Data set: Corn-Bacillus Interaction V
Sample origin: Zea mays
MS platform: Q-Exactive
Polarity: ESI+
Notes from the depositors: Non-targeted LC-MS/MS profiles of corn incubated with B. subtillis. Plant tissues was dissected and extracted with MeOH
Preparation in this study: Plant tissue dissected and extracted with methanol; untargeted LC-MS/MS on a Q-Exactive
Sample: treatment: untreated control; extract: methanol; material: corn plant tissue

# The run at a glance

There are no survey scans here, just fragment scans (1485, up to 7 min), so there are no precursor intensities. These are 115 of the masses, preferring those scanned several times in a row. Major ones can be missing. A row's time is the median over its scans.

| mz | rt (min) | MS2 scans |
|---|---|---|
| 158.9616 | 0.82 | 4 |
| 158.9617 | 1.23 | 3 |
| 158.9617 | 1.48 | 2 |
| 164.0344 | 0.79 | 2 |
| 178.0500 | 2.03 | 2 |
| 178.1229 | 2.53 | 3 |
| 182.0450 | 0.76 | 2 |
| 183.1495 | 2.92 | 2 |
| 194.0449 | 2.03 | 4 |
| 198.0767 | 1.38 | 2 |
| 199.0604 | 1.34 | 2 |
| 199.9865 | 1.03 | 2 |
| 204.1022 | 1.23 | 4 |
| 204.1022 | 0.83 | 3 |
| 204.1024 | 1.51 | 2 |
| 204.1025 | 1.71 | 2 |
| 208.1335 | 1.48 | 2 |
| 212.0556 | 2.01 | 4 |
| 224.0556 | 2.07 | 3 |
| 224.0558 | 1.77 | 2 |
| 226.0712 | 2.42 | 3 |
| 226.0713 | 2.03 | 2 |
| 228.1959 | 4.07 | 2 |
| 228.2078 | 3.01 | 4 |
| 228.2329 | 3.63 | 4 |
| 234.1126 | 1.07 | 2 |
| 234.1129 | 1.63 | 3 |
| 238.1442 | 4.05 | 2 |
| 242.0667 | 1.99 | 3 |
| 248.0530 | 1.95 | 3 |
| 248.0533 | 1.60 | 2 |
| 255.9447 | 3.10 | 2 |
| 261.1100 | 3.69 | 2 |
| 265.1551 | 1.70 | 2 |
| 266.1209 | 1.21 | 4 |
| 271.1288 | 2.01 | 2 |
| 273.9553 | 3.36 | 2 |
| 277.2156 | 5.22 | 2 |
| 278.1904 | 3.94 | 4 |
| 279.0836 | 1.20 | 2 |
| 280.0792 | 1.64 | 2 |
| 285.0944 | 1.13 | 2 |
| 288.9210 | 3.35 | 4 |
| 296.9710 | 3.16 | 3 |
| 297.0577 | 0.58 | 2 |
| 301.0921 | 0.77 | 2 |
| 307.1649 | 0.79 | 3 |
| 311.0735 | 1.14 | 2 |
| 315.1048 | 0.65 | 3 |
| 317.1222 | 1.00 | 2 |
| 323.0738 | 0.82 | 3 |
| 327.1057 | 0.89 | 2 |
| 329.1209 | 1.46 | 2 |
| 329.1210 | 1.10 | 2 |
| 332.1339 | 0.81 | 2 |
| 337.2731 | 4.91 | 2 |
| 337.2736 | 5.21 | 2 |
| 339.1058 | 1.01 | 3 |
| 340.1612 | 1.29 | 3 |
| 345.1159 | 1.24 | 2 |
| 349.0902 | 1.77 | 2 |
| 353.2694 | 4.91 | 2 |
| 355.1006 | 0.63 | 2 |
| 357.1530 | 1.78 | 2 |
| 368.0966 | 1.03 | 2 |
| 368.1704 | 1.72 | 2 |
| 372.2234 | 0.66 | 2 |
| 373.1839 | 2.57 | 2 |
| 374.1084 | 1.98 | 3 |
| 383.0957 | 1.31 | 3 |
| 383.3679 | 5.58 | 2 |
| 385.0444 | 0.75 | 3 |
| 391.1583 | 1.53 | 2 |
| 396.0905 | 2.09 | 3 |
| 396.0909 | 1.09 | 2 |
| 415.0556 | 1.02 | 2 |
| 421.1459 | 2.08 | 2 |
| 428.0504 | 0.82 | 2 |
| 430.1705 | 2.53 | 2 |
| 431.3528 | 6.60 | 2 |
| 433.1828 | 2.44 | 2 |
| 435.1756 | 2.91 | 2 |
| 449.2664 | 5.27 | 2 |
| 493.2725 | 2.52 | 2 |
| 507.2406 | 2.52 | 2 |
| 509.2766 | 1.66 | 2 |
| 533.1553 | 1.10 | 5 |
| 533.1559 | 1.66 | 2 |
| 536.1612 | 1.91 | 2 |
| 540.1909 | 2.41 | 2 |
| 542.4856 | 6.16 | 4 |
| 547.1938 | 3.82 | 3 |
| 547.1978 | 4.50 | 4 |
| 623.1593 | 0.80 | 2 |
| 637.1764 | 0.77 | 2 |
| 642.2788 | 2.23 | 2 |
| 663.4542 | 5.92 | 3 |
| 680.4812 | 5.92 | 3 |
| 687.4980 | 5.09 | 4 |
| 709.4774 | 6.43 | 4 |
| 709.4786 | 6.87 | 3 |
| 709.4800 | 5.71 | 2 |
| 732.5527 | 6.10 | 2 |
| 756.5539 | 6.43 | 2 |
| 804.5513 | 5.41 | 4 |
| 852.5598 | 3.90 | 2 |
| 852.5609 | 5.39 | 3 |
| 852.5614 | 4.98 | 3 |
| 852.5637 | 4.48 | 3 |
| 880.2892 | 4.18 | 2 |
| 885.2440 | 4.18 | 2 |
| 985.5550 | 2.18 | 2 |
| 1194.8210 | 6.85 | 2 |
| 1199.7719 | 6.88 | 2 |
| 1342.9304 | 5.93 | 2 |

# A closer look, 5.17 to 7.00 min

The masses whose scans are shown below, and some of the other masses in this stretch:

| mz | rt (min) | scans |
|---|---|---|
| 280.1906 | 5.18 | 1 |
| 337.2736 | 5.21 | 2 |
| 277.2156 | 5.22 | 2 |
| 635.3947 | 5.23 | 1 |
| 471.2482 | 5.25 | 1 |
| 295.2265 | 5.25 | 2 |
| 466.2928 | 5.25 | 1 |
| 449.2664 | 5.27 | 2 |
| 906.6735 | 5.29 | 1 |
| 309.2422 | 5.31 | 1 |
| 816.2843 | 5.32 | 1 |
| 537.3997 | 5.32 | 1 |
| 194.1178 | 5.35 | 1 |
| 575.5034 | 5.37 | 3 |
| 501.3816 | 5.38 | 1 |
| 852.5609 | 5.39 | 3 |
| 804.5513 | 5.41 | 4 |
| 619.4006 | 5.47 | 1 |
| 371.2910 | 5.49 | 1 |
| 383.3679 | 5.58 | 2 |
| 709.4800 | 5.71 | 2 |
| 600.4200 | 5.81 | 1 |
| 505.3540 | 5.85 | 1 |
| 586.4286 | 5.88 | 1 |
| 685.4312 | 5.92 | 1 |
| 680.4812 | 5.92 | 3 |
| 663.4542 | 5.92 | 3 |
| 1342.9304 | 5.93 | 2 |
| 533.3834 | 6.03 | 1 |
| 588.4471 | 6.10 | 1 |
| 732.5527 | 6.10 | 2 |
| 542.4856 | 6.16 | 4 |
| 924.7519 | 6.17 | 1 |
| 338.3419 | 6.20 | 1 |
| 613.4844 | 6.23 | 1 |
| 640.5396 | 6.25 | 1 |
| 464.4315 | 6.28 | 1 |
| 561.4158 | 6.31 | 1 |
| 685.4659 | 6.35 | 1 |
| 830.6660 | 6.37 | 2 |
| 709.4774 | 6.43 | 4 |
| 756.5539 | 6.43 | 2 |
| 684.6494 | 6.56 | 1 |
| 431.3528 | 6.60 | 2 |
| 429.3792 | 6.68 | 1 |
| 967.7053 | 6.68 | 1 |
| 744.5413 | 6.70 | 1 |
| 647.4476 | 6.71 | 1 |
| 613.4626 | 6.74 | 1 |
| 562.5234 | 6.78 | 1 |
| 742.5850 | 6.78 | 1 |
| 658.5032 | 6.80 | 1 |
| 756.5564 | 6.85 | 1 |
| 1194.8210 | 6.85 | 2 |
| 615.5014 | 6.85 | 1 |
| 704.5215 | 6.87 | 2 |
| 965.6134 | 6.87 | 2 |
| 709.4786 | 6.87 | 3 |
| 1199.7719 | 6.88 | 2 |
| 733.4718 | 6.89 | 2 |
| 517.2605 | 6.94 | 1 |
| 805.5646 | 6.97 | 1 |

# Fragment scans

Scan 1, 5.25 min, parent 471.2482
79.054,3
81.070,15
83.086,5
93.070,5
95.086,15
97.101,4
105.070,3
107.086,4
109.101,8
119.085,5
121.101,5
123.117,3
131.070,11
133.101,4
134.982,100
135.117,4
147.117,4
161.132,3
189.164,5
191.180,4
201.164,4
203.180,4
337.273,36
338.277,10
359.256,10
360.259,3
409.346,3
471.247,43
Ion C22H41NaO7P+, likely [M+Na]+ of C22H41O7P; structure open. Class: Glycerophospholipids.
Possible structures for C22H41O7P [M+Na]+ (probability):
CCCCCC=CCC=CCCCCCCCC(=O)OCC(O)COP(=O)(O)OC, p=0.43
CCCCCC=CCC=CCCCCCCCC(=O)OC(CO)COP(=O)(O)OC (in silico), p=0.06
other, p=0.51
Peak formulas, by exact mass:
81.070: C6H9+
83.086: C6H11+
93.070: C7H9+
95.086: C7H11+
107.086: C8H11+
109.101: C8H13+
119.085: C9H11+
121.101: C9H13+
131.070: C6H11O3+
133.101: C10H13+
134.982: CH5NaO4P+
147.117: C11H15+
189.164: C14H21+
191.180: C14H23+
337.273: C21H37O3+
359.256: C21H36NaO3+
471.247: C22H41NaO7P+ (precursor)

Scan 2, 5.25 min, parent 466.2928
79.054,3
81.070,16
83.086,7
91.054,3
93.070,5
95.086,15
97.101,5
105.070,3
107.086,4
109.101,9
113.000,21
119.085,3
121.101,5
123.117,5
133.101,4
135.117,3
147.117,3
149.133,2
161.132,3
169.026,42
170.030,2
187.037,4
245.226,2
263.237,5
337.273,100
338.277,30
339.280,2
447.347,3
Comes out with scan 1, and together they fit one molecule, C22H41O7P, as [M+Na]+ there and [M+NH4]+ here. Tentatively CCCCCC=CCC=CCCCCCCCC(=O)OCC(O)COP(=O)(O)OC or a related isomer (C22H41O7P, [M+NH4]+). Class: Glycerophospholipids.
Peak formulas, by exact mass:
81.070: C6H9+
83.086: C6H11+
93.070: C7H9+
95.086: C7H11+
97.101: C7H13+
109.101: C8H13+
113.000: CH6O4P+
121.101: C9H13+
123.117: C9H15+
133.101: C10H13+
169.026: C4H10O5P+
263.237: C18H31O+
337.273: C21H37O3+

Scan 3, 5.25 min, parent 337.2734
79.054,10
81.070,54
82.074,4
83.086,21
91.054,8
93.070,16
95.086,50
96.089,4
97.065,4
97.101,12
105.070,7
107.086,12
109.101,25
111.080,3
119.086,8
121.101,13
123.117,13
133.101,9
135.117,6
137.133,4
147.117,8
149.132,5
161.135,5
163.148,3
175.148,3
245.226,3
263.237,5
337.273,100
Tentatively the lipid MG 18:2 (C21H38O4, [M+H-H2O]+).
Peak formulas, by exact mass:
79.054: C6H7+
81.070: C6H9+
83.086: C6H11+
91.054: C7H7+
93.070: C7H9+
95.086: C7H11+
97.065: C6H9O+
97.101: C7H13+
105.070: C8H9+
107.086: C8H11+
109.101: C8H13+
111.080: C7H11O+
119.086: C9H11+
121.101: C9H13+
123.117: C9H15+
133.101: C10H13+
135.117: C10H15+
137.133: C10H17+
147.117: C11H15+
149.132: C11H17+
163.148: C12H19+
175.148: C13H19+
245.226: C18H29+ loss of C3H8O3
263.237: C18H31O+ loss of C3H6O2
337.273: C21H37O3+ (precursor)

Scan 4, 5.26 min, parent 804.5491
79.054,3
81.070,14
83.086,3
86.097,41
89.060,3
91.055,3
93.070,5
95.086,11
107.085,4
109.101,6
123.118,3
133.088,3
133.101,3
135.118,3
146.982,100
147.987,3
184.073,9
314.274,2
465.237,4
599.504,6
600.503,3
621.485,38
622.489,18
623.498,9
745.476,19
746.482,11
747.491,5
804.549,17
Tentatively the lipid PC 36:4 (C44H80NO8P, [M+Na]+).
Peak formulas, by exact mass:
81.070: C6H9+
86.097: C5H12N+
93.070: C7H9+
95.086: C7H11+
109.101: C8H13+
146.982: C2H5NaO4P+
599.504: C39H67O4+
745.476: C41H71NaO8P+ loss of C3H9N
747.491: C41H73NaO8P+ loss of C3H7N
804.549: C44H80NNaO8P+ (precursor)

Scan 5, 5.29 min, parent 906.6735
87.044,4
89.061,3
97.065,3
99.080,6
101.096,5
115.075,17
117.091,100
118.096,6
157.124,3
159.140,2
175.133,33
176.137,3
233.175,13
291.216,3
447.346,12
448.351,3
[M+NH4]+ of C45H92O16, probably CC(O)COC(C)COC(C)COC(C)COC(C)COC(C)COC(C)COC(C)COC(C)COC(C)COC(C)COC(C)COC(C)COC(C)COC(C)CO. Class: Organooxygen compounds.
Possible structures for C45H92O16 [M+NH4]+ (probability):
CC(O)COC(C)COC(C)COC(C)COC(C)COC(C)COC(C)COC(C)COC(C)COC(C)COC(C)COC(C)COC(C)COC(C)COC(C)CO, p=0.77
other, p=0.23
Peak formulas, by exact mass:
87.044: C4H7O2+
99.080: C6H11O+
101.096: C6H13O+
115.075: C6H11O2+
117.091: C6H13O2+
175.133: C9H19O3+
233.175: C12H25O4+
447.346: C28H47O4+

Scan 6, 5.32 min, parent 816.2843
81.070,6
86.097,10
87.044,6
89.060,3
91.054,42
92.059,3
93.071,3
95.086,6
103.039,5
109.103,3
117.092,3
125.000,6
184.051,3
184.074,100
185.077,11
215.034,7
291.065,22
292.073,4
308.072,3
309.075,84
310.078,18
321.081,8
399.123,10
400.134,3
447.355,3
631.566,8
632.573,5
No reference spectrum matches. No confident formula. Small ions: 103.039 C4H7O3+, 95.086 C7H11+, 91.054 C7H7+, 87.044 C4H7O2+, 86.097 C5H12N+, 81.070 C6H9+. Commonly read as 91.054 (benzyl or tropylium), though other structures fit.

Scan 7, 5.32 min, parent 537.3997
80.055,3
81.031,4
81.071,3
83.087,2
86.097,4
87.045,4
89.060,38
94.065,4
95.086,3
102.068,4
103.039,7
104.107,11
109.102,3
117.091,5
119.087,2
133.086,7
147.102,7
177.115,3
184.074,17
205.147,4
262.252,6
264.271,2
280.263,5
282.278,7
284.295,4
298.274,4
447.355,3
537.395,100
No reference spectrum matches. No confident formula. Small ions: 147.102 C7H15O3+, 133.086 C6H13O3+, 117.091 C6H13O2+, 104.107 C5H14NO+, 103.039 C4H7O3+, 95.086 C7H11+, 94.065 C6H8N+, 89.060 C4H9O2+, 86.097 C5H12N+. Commonly read as 133.086 (polyethylene glycol unit), 104.107 (choline), 89.060 (polyethylene glycol unit), though other structures fit.

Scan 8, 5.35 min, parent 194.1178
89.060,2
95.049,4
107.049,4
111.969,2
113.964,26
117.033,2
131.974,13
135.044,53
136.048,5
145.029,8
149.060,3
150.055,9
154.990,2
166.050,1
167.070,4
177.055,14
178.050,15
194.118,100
Ion C11H16NO2+, likely [M+H]+ of C11H15NO2; structure open.

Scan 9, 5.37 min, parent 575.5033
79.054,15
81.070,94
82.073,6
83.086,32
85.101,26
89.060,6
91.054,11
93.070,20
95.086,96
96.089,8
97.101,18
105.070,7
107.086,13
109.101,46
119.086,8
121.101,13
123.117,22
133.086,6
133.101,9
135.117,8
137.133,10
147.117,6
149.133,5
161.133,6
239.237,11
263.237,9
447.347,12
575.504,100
Tentative composition C37H67O4+.
Peak formulas, by exact mass:
79.054: C6H7+
81.070: C6H9+
83.086: C6H11+
85.101: C6H13+
91.054: C7H7+
93.070: C7H9+
95.086: C7H11+
97.101: C7H13+
105.070: C8H9+
107.086: C8H11+
109.101: C8H13+
119.086: C9H11+
121.101: C9H13+
123.117: C9H15+
133.101: C10H13+
135.117: C10H15+
137.133: C10H17+
147.117: C11H15+
149.133: C11H17+
161.133: C12H17+
239.237: C16H31O+
263.237: C18H31O+
447.347: C28H47O4+
575.504: C37H67O4+ (precursor)

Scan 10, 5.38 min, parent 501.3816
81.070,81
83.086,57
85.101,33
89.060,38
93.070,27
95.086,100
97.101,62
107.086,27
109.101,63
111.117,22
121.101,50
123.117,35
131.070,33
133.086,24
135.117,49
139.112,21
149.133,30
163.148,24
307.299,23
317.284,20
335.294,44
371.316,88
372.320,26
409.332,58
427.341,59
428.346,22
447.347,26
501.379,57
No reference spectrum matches. No confident formula. Small ions: 163.148 C12H19+, 149.133 C11H17+, 139.112 C9H15O+, 135.117 C10H15+, 133.086 C6H13O3+, 131.070 C6H11O3+, 123.117 C9H15+, 121.101 C9H13+, 111.117 C8H15+, 109.101 C8H13+, 107.086 C8H11+, 97.101 C7H13+, 95.086 C7H11+, 93.070 C7H9+, 89.060 C4H9O2+, 85.101 C6H13+, 83.086 C6H11+, 81.070 C6H9+. Commonly read as 133.086 (polyethylene glycol unit), 89.060 (polyethylene glycol unit), though other structures fit.

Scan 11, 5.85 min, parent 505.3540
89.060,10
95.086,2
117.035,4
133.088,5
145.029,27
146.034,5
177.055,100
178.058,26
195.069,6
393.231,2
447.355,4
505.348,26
Tentative composition C30H49O6+. This ion alone may not settle the call.
Peak formulas, by exact mass:
145.029: C9H5O2+
177.055: C10H9O3+
505.348: C30H49O6+ (precursor)

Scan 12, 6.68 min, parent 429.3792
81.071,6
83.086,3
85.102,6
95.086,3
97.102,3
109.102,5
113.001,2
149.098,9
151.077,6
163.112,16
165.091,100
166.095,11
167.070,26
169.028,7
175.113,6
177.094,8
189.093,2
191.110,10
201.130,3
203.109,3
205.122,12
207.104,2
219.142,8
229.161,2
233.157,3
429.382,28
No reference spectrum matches. No confident formula. Small ions: 163.112 C11H15O+, 81.071 C6H9+.

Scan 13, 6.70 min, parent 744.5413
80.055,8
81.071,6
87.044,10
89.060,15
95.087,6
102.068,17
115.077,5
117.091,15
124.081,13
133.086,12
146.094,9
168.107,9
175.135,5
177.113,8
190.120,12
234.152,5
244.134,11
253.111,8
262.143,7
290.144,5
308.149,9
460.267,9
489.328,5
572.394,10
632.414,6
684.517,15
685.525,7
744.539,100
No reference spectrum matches. No confident formula. Small ions: 133.086 C6H13O3+, 117.091 C6H13O2+, 89.060 C4H9O2+, 87.044 C4H7O2+. Commonly read as 133.086 (polyethylene glycol unit), 89.060 (polyethylene glycol unit), though other structures fit.

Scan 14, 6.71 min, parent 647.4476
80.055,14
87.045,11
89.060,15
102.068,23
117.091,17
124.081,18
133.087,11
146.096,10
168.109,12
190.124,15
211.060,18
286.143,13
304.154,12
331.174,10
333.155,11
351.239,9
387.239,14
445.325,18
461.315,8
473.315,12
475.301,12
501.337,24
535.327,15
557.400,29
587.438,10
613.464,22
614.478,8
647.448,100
Tentative composition C36H64NaO8+. This scan alone may not settle the call.

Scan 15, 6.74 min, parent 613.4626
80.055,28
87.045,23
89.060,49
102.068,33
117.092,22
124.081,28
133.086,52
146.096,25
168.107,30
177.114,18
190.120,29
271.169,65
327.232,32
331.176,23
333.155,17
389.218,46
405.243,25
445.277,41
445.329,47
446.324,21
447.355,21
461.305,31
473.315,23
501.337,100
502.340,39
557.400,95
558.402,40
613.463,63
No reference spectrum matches. No confident formula. Mass differences fit C4H8 to 557.400. Small ions: 133.086 C6H13O3+, 89.060 C4H9O2+. Commonly read as 133.086 (polyethylene glycol unit), 89.060 (polyethylene glycol unit), though other structures fit.

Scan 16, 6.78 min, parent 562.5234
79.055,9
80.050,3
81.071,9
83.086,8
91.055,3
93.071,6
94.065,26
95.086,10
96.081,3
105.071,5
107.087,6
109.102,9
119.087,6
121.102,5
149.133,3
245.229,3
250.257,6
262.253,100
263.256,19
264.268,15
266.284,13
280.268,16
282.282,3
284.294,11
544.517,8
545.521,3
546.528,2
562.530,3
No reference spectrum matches. No confident formula. Small ions: 121.102 C9H13+, 105.071 C8H9+, 95.086 C7H11+, 94.065 C6H8N+.

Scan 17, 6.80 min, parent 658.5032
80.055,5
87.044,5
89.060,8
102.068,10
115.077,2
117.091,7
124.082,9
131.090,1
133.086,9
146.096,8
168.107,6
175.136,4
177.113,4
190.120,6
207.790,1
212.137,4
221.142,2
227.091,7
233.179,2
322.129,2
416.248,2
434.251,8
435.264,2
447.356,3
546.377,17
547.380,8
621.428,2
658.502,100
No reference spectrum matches. No confident formula. Small ions: 133.086 C6H13O3+, 117.091 C6H13O2+, 89.060 C4H9O2+, 87.044 C4H7O2+. Commonly read as 133.086 (polyethylene glycol unit), 89.060 (polyethylene glycol unit), though other structures fit.

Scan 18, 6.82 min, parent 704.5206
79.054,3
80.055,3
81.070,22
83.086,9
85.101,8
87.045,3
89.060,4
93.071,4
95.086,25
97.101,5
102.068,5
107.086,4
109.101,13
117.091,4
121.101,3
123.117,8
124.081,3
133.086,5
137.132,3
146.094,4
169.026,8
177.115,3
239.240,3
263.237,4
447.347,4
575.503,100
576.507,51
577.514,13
Ion C38H75NO8P+, likely [M+NH4]+ of C38H71O8P; structure open.
Peak formulas, by exact mass:
81.070: C6H9+
83.086: C6H11+
85.101: C6H13+
95.086: C7H11+
97.101: C7H13+
109.101: C8H13+
123.117: C9H15+
169.026: C4H10O5P+
575.503: C37H67O4+

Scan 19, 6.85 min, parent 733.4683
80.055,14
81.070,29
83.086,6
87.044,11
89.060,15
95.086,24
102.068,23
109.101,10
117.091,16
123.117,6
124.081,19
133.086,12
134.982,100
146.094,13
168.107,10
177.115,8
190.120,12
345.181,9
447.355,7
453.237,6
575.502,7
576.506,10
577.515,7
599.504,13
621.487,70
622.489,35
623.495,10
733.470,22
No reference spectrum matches. No confident formula. Small ions: 133.086 C6H13O3+, 123.117 C9H15+, 117.091 C6H13O2+, 109.101 C8H13+, 95.086 C7H11+, 89.060 C4H9O2+, 87.044 C4H7O2+, 83.086 C6H11+, 81.070 C6H9+.

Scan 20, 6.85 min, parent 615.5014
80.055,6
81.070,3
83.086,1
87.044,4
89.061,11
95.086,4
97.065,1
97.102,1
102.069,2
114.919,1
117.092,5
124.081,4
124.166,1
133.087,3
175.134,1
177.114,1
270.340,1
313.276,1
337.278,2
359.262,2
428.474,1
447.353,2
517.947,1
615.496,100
Tentative composition C39H67O5+. This scan alone may not settle the call.

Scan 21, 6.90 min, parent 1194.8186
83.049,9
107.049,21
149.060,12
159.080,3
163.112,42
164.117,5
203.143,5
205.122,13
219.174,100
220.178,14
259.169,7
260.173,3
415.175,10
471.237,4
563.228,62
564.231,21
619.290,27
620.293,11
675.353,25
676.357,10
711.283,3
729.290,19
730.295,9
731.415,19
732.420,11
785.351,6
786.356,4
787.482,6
[M+NH4]+ of C73H108O12, probably Antioxidant 1010, CC(C)(C)c1cc(CCC(=O)OCC(COC(=O)CCc2cc(C(C)(C)C)c(O)c(C(C)(C)C)c2)(COC(=O)CCc2cc(C(C)(C)C)c(O)c(C(C)(C)C)c2)COC(=O)CCc2cc(C(C)(C)C)c(O)c(C(C)(C)C)c2)cc(C(C)(C)C)c1O.
Possible structures for C73H108O12 [M+NH4]+ (probability):
Antioxidant 1010, CC(C)(C)c1cc(CCC(=O)OCC(COC(=O)CCc2cc(C(C)(C)C)c(O)c(C(C)(C)C)c2)(COC(=O)CCc2cc(C(C)(C)C)c(O)c(C(C)(C)C)c2)COC(=O)CCc2cc(C(C)(C)C)c(O)c(C(C)(C)C)c2)cc(C(C)(C)C)c1O, p=0.83
other, p=0.17
Peak formulas, by exact mass:
83.049: C5H7O+
107.049: C7H7O+ hydroxybenzyl
149.060: C9H9O2+
163.112: C11H15O+
203.143: C14H19O+
205.122: C13H17O2+
219.174: C15H23O+ from *Cc1cc(C(C)(C)C)c(O)c(C(C)(C)C)c1
259.169: C17H23O2+
415.175: C23H27O7+
471.237: C27H35O7+
675.353: C40H51O9+
729.290: C41H45O12+
731.415: C44H59O9+
785.351: C45H53O12+

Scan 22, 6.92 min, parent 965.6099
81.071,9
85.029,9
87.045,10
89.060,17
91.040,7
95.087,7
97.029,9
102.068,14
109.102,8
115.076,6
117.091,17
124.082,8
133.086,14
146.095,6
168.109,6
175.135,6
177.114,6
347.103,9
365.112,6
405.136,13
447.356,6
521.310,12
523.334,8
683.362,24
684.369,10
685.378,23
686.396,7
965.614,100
Tentative composition C51H91NaO13P+. This scan alone may not settle the call.
Peak formulas, by exact mass:
81.071: C6H9+
85.029: C4H5O2+
87.045: C4H7O2+
91.040: C3H7O3+
97.029: C5H5O2+
109.102: C8H13+
117.091: C6H13O2+
347.103: C16H21NaO5P+
365.112: C16H23NaO6P+
965.614: C51H91NaO13P+ (precursor)

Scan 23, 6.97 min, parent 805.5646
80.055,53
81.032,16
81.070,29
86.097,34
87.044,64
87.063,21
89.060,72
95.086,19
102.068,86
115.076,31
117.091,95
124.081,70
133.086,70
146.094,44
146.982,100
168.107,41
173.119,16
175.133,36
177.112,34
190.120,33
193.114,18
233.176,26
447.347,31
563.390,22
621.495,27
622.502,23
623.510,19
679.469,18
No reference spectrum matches. No confident formula. Small ions: 133.086 C6H13O3+, 117.091 C6H13O2+, 115.076 C6H11O2+, 89.060 C4H9O2+, 87.044 C4H7O2+, 86.097 C5H12N+, 81.070 C6H9+. Commonly read as 133.086 (polyethylene glycol unit), 89.060 (polyethylene glycol unit), 86.097 (leucine or isoleucine immonium), though other structures fit.

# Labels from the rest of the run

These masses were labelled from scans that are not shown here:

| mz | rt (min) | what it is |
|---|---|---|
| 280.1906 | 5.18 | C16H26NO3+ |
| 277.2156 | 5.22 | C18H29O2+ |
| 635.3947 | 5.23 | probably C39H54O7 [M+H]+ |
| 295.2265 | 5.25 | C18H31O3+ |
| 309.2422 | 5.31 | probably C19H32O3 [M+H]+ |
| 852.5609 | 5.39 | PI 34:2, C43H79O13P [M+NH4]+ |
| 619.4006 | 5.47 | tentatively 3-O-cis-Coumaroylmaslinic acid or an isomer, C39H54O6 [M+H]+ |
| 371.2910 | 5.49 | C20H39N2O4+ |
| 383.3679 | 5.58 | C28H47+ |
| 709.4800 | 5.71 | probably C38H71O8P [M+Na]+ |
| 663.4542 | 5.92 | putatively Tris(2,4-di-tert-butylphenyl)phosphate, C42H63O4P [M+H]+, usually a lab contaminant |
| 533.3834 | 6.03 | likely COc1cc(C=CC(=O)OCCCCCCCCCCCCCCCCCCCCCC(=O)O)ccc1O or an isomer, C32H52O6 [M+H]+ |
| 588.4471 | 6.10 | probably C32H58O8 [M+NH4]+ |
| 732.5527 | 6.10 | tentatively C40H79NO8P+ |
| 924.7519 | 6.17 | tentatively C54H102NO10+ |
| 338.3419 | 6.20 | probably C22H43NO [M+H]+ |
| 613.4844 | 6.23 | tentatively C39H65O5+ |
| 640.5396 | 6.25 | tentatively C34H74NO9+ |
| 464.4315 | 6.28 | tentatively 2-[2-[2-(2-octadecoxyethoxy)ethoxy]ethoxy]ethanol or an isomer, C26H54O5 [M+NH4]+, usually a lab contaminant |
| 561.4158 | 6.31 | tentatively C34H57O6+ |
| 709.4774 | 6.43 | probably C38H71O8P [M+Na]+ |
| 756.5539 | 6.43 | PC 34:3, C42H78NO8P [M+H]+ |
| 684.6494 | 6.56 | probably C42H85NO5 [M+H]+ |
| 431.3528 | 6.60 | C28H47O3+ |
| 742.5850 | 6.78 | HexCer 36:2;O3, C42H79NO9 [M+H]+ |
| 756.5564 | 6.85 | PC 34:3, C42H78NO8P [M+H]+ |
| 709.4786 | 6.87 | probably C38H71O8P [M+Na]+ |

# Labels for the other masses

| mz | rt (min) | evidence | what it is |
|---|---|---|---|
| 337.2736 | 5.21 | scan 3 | tentatively MG 18:2, C21H38O4 [M+H-H2O]+ |
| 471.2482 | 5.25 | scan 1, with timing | probably [M+Na]+ of the molecule that gives 466.2928 (tentatively CCCCCC=CCC=CCCCCCCCC(=O)OCC(O)COP(=O)(O)OC or an isomer) |
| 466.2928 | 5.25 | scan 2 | tentatively CCCCCC=CCC=CCCCCCCCC(=O)OCC(O)COP(=O)(O)OC or an isomer, C22H41O7P [M+NH4]+ |
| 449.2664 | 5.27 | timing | probably [M+H]+ of the molecule that gives 466.2928 (tentatively CCCCCC=CCC=CCCCCCCCC(=O)OCC(O)COP(=O)(O)OC or an isomer) |
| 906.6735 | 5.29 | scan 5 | likely CC(O)COC(C)COC(C)COC(C)COC(C)COC(C)COC(C)COC(C)COC(C)COC(C)COC(C)COC(C)COC(C)COC(C)COC(C)CO, C45H92O16 [M+NH4]+, usually a lab contaminant |
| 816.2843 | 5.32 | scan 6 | not assigned |
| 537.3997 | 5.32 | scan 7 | not assigned |
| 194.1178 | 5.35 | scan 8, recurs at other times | probably C11H15NO2 [M+H]+ (perhaps background, or a peak's tail) |
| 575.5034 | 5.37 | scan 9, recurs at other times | tentatively C37H67O4+ (perhaps background, or a peak's tail) |
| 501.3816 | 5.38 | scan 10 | not assigned |
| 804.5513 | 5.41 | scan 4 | tentatively PC 36:4, C44H80NO8P [M+Na]+ |
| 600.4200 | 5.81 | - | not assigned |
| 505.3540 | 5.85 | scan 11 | tentatively C30H49O6+ |
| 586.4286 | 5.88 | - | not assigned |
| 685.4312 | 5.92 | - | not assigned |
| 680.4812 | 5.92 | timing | probably [M+NH4]+ of the molecule that gives 663.4542 (putatively Tris(2,4-di-tert-butylphenyl)phosphate), usually a lab contaminant |
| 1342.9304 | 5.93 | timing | probably [2M+NH4]+ of the molecule that gives 663.4542 (putatively Tris(2,4-di-tert-butylphenyl)phosphate), usually a lab contaminant |
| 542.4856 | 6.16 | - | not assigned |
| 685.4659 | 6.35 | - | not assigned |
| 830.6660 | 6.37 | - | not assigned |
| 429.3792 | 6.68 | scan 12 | not assigned |
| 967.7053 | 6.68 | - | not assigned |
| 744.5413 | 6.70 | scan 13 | not assigned |
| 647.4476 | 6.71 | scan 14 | tentatively C36H64NaO8+ |
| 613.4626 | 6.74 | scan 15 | not assigned |
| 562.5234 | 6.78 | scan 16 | not assigned |
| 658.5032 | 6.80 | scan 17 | not assigned |
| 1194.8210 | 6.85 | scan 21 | likely Antioxidant 1010, C73H108O12 [M+NH4]+, usually a lab contaminant |
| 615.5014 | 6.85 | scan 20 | tentatively C39H67O5+ |
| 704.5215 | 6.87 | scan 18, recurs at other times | probably C38H71O8P [M+NH4]+ (perhaps background, or a peak's tail) |
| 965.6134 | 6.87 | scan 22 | tentatively C51H91NaO13P+ |
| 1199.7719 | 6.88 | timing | probably [M+Na]+ of the molecule that gives 1194.8210 (likely Antioxidant 1010), usually a lab contaminant |
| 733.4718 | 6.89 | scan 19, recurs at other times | not assigned (perhaps background, or a peak's tail) |
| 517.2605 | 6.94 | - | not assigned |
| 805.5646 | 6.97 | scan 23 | not assigned |

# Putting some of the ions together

- At 5.25 min, 3 masses probably come from one molecule, tentatively CCCCCC=CCC=CCCCCCCCC(=O)OCC(O)COP(=O)(O)OC or an isomer (C22H41O7P): 466.2928 [M+NH4]+, 449.2664 [M+H]+ and 471.2482 [M+Na]+.
- At 5.92 min, 3 masses probably come from one molecule, putatively Tris(2,4-di-tert-butylphenyl)phosphate (C42H63O4P), usually a lab contaminant: 663.4542 [M+H]+, 680.4812 [M+NH4]+ and 1342.9304 [2M+NH4]+.
- At 6.85 min, 2 masses probably come from one molecule, likely Antioxidant 1010 (C73H108O12), usually a lab contaminant: 1194.8210 [M+NH4]+ and 1199.7719 [M+Na]+.